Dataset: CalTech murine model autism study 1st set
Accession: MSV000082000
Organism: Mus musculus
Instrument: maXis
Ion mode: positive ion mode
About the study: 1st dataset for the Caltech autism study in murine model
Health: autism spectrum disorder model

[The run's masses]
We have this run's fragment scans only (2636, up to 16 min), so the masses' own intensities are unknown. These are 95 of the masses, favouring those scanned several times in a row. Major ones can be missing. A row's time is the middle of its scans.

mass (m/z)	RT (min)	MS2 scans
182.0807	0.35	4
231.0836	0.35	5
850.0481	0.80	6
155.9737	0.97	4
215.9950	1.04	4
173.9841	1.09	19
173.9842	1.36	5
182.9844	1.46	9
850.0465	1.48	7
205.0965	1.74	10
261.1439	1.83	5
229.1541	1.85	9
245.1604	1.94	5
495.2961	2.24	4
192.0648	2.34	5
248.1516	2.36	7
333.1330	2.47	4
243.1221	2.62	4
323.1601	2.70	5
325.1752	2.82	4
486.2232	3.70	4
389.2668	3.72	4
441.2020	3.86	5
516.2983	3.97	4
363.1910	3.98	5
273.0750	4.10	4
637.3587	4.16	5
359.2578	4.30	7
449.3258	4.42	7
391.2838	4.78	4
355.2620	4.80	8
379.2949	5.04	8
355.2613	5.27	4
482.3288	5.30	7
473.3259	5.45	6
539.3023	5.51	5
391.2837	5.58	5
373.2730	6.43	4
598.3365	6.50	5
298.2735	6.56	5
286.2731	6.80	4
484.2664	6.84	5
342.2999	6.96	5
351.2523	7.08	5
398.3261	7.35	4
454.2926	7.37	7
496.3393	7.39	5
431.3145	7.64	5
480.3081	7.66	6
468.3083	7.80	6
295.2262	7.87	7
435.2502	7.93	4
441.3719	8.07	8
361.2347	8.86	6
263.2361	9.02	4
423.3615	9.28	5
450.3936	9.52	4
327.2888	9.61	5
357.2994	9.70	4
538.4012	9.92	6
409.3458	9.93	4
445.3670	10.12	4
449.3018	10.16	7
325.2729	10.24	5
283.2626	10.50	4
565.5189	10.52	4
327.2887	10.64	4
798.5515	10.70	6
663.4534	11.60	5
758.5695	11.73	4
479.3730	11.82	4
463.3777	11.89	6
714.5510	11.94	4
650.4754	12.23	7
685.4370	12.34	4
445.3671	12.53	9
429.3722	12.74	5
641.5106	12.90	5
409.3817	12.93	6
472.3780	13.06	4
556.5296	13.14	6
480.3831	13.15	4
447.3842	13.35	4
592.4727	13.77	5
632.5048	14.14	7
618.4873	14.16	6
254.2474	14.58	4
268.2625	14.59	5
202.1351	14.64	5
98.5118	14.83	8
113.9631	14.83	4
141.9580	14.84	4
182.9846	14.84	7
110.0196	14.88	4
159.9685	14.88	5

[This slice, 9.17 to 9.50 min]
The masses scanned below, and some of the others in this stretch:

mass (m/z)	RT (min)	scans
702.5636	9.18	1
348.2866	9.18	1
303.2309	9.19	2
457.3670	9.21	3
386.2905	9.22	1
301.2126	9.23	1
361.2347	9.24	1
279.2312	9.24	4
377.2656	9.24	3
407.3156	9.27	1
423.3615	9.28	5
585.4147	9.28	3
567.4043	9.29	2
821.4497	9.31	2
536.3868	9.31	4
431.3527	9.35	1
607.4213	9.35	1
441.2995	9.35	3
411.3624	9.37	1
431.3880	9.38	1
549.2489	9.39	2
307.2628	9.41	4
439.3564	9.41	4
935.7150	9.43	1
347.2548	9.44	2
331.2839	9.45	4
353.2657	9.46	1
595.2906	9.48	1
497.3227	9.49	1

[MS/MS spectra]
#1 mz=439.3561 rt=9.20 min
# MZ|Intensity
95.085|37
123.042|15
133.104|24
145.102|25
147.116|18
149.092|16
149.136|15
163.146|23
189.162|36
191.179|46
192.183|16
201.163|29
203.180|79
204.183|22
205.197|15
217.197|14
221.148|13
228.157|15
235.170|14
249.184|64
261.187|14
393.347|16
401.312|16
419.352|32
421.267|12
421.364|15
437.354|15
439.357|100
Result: Ion formula C30H47O2+; adduct and structure open.

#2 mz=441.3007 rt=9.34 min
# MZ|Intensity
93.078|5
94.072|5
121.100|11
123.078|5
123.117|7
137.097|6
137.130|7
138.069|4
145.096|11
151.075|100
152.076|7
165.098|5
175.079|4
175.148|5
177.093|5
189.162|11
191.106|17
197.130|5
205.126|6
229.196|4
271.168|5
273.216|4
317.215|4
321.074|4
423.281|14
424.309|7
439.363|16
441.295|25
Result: Tentative composition C28H41O4+. (p = 0.57).
Annotated peaks: 441.295 = C28H41O4+ (precursor); 271.168 = C18H23O2+; 191.106 = C12H15O2+; 175.148 = C13H19+; 151.075 = C9H11O2+; 123.117 = C9H15+; 121.100 = C9H13+

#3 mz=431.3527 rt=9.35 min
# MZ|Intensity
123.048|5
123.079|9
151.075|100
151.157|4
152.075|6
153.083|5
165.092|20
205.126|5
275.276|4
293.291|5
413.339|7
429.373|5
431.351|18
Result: Tentative composition C28H47O3+. A better scan would help confirm this. (p = 0.75).
Annotated peaks: 431.351 = C28H47O3+ (precursor); 413.339 = C28H45O2+ (loss of H2O); 151.075 = C9H11O2+

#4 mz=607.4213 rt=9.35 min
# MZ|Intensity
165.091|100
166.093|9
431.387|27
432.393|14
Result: Tentative composition C35H59O8+. A better scan would help confirm this. (p = 0.82).
Annotated peaks: 431.387 = C29H51O2+; 165.091 = C10H13O2+

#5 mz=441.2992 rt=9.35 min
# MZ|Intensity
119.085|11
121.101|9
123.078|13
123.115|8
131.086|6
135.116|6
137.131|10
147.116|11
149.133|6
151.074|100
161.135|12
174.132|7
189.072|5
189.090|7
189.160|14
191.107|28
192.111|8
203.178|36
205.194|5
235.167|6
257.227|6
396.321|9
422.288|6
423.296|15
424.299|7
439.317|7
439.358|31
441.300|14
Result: Tentative composition C28H41O4+. Much of the strong signal is not assigned to this ion.

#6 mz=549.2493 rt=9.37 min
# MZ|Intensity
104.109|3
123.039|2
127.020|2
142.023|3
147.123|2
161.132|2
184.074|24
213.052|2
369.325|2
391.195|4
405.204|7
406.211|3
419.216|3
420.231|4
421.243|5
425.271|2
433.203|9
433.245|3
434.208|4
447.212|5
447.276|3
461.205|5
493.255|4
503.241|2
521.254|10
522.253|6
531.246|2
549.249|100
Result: Losses from the precursor: CO to 521.254. Fragments with one fitting formula: 161.132 C12H17+, 147.123 C5H15N4O+. Formula: undetermined. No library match.

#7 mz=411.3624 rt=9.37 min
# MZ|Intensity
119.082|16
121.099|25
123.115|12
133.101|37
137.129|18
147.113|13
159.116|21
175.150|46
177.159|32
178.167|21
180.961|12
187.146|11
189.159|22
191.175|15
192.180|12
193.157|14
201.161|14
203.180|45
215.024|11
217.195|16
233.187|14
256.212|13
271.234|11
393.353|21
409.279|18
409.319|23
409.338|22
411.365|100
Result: Fragments with one fitting formula: 159.116 C12H15+, 133.101 C10H13+. Formula: undetermined. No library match.

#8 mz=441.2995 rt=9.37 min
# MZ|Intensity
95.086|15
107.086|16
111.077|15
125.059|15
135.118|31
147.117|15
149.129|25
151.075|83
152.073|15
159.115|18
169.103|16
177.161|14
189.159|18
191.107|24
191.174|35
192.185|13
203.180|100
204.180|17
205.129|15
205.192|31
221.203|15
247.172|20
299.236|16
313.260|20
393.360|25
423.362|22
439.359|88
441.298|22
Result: Tentative composition C28H41O4+. Much of the strong signal is not assigned to this ion.

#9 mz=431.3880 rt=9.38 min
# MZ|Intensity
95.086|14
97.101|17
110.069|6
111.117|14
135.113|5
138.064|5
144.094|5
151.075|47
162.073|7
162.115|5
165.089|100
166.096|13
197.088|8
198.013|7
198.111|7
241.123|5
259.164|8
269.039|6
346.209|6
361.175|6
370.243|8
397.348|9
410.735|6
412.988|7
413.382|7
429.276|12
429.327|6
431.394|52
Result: Fragments with one fitting formula: 135.113 C5H15N2O2+, 111.117 C8H15+, 97.101 C7H13+, 95.086 C7H11+. Formula: undetermined. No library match.

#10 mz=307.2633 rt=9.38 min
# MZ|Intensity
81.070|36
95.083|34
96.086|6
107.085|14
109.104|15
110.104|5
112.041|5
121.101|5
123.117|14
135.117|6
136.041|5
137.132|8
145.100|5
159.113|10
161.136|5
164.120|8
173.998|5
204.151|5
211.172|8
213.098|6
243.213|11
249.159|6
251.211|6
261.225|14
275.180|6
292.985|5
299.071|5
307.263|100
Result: Tentatively the lipid FA 18:3 ethyl ester (C20H34O2, [M+H]+).

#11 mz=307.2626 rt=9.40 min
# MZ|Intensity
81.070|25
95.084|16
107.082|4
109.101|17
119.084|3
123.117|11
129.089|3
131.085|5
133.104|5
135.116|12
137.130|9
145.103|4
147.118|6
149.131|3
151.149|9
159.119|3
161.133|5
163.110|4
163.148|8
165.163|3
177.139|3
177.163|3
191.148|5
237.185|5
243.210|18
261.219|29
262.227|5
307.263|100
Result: Likely the lipid FA 18:3 ethyl ester (C20H34O2, [M+H]+). (p = 0.79).
Annotated peaks: 307.263 = C20H35O2+ (precursor); 262.227 = C18H30O+•; 261.219 = C18H29O+ (loss of C2H6O); 243.210 = C18H27+; 237.185 = C15H25O2+ (loss of C5H10); 177.163 = C13H21+; 165.163 = C12H21+; 163.148 = C12H19+; 135.116 = C10H15+; 131.085 = C10H11+; 123.117 = C9H15+; 109.101 = C8H13+; 81.070 = C6H9+

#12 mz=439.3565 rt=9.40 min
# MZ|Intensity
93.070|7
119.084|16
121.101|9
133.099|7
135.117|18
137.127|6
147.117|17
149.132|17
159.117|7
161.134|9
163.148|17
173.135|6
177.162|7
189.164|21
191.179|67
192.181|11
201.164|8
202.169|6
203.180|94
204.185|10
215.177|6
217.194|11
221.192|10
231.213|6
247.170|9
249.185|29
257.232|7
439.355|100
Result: Ion formula C30H47O2+; adduct and structure open. (p = 1.00). Likely class: Prenol lipids.
Annotated peaks: 439.355 = C30H47O2+ (precursor); 249.185 = C16H25O2+; 247.170 = C16H23O2+; 217.194 = C16H25+; 201.164 = C15H21+; 191.179 = C14H23+; 189.164 = C14H21+; 177.162 = C13H21+; 163.148 = C12H19+; 159.117 = C12H15+; 149.132 = C11H17+; 147.117 = C11H15+; 135.117 = C10H15+; 121.101 = C9H13+; 93.070 = C7H9+

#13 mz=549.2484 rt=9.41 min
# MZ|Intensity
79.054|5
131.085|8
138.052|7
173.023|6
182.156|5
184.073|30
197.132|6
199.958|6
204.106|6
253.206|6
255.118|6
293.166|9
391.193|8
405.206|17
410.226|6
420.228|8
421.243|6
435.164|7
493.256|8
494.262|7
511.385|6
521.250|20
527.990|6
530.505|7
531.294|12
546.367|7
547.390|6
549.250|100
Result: Fragments with one fitting formula: 131.085 C10H11+, 79.054 C6H7+. Formula: undetermined. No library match.

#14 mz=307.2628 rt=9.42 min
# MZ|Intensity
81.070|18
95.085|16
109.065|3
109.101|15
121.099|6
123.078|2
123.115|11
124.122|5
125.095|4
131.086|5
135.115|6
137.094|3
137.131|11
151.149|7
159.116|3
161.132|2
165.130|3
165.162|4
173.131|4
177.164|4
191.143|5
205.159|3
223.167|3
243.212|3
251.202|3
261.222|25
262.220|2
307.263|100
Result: Tentatively the lipid FA 18:3 ethyl ester (C20H34O2, [M+H]+). A better scan would help confirm this. (p = 0.52).
Annotated peaks: 307.263 = C20H35O2+ (precursor); 261.222 = C18H29O+ (loss of C2H6O); 205.159 = C14H21O+; 191.143 = C13H19O+; 161.132 = C12H17+; 159.116 = C12H15+; 137.131 = C10H17+; 131.086 = C10H11+; 125.095 = C8H13O+; 109.101 = C8H13+; 109.065 = C7H9O+; 95.085 = C7H11+; 81.070 = C6H9+

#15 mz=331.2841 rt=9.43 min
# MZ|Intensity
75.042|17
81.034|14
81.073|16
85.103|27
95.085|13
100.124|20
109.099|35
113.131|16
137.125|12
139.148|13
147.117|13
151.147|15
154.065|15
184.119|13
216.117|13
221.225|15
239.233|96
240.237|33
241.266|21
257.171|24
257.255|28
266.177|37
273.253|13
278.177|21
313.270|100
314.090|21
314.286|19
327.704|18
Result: Ion formula C19H39O4+; adduct and structure open. Much of the strong signal is not assigned to this ion.

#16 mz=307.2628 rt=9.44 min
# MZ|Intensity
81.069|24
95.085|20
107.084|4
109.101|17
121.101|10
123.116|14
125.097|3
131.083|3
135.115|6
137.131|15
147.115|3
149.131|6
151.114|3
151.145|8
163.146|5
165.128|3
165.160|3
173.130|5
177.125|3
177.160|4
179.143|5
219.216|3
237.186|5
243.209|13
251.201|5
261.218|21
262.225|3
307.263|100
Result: Ion formula C20H35O2+; adduct and structure open. A better scan would help confirm this.

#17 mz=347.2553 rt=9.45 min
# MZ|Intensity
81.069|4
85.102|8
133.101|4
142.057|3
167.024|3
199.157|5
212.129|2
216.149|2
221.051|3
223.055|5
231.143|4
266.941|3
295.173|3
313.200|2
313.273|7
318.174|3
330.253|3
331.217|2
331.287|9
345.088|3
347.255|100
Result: Fragments with one fitting formula: 133.101 C10H13+, 85.102 C6H13+. Formula: undetermined. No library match.

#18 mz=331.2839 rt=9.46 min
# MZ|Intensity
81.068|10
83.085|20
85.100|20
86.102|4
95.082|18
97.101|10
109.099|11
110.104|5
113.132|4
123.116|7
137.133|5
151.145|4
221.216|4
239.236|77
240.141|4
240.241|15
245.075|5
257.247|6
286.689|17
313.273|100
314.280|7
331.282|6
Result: Likely the lipid MG 16:0 (C19H38O4, [M+H]+). (p = 0.73).
Annotated peaks: 331.282 = C19H39O4+ (precursor); 313.273 = C19H37O3+ (loss of H2O); 257.247 = C16H33O2+ (loss of C3H6O2); 239.236 = C16H31O+ (loss of C3H8O3); 137.133 = C10H17+; 123.116 = C9H15+; 113.132 = C8H17+; 97.101 = C7H13+; 83.085 = C6H11+

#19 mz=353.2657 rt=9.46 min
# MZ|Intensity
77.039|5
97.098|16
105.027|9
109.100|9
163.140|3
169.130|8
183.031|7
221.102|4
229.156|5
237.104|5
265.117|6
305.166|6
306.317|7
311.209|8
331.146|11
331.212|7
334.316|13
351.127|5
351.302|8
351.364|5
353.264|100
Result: Elutes with scan 18, and together they fit one molecule, C19H38O4, as [M+H]+ there and [M+Na]+ here. The ion is then C19H38NaO4+.

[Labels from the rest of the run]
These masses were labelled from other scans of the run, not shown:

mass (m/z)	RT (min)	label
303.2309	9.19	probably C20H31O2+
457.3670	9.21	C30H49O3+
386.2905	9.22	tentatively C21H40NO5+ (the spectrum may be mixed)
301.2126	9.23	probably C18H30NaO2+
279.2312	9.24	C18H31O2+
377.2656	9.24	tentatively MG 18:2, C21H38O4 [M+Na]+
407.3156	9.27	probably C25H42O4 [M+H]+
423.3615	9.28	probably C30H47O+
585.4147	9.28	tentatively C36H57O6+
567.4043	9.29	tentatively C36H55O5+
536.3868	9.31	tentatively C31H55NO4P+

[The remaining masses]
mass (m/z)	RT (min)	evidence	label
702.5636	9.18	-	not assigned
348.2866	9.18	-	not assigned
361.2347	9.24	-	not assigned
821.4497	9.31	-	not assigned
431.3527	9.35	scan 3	tentatively C28H47O3+
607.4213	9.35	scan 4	tentatively C35H59O8+
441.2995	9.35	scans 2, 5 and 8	tentatively C28H41O4+
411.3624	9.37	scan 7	not assigned
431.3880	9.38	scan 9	not assigned
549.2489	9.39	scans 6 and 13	not assigned
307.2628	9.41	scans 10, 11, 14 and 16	likely FA 18:3 ethyl ester, C20H34O2 [M+H]+
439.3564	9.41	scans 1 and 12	probably C30H47O2+
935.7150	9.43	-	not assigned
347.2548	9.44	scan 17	not assigned
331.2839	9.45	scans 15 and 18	likely MG 16:0, C19H38O4 [M+H]+
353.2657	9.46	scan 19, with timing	probably [M+Na]+ of the molecule that gives 331.2839 (likely MG 16:0)
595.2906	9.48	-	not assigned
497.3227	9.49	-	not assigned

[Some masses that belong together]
- At 9.45 min, 2 masses probably come from one molecule, likely MG 16:0 (C19H38O4): 331.2839 [M+H]+ and 353.2657 [M+Na]+.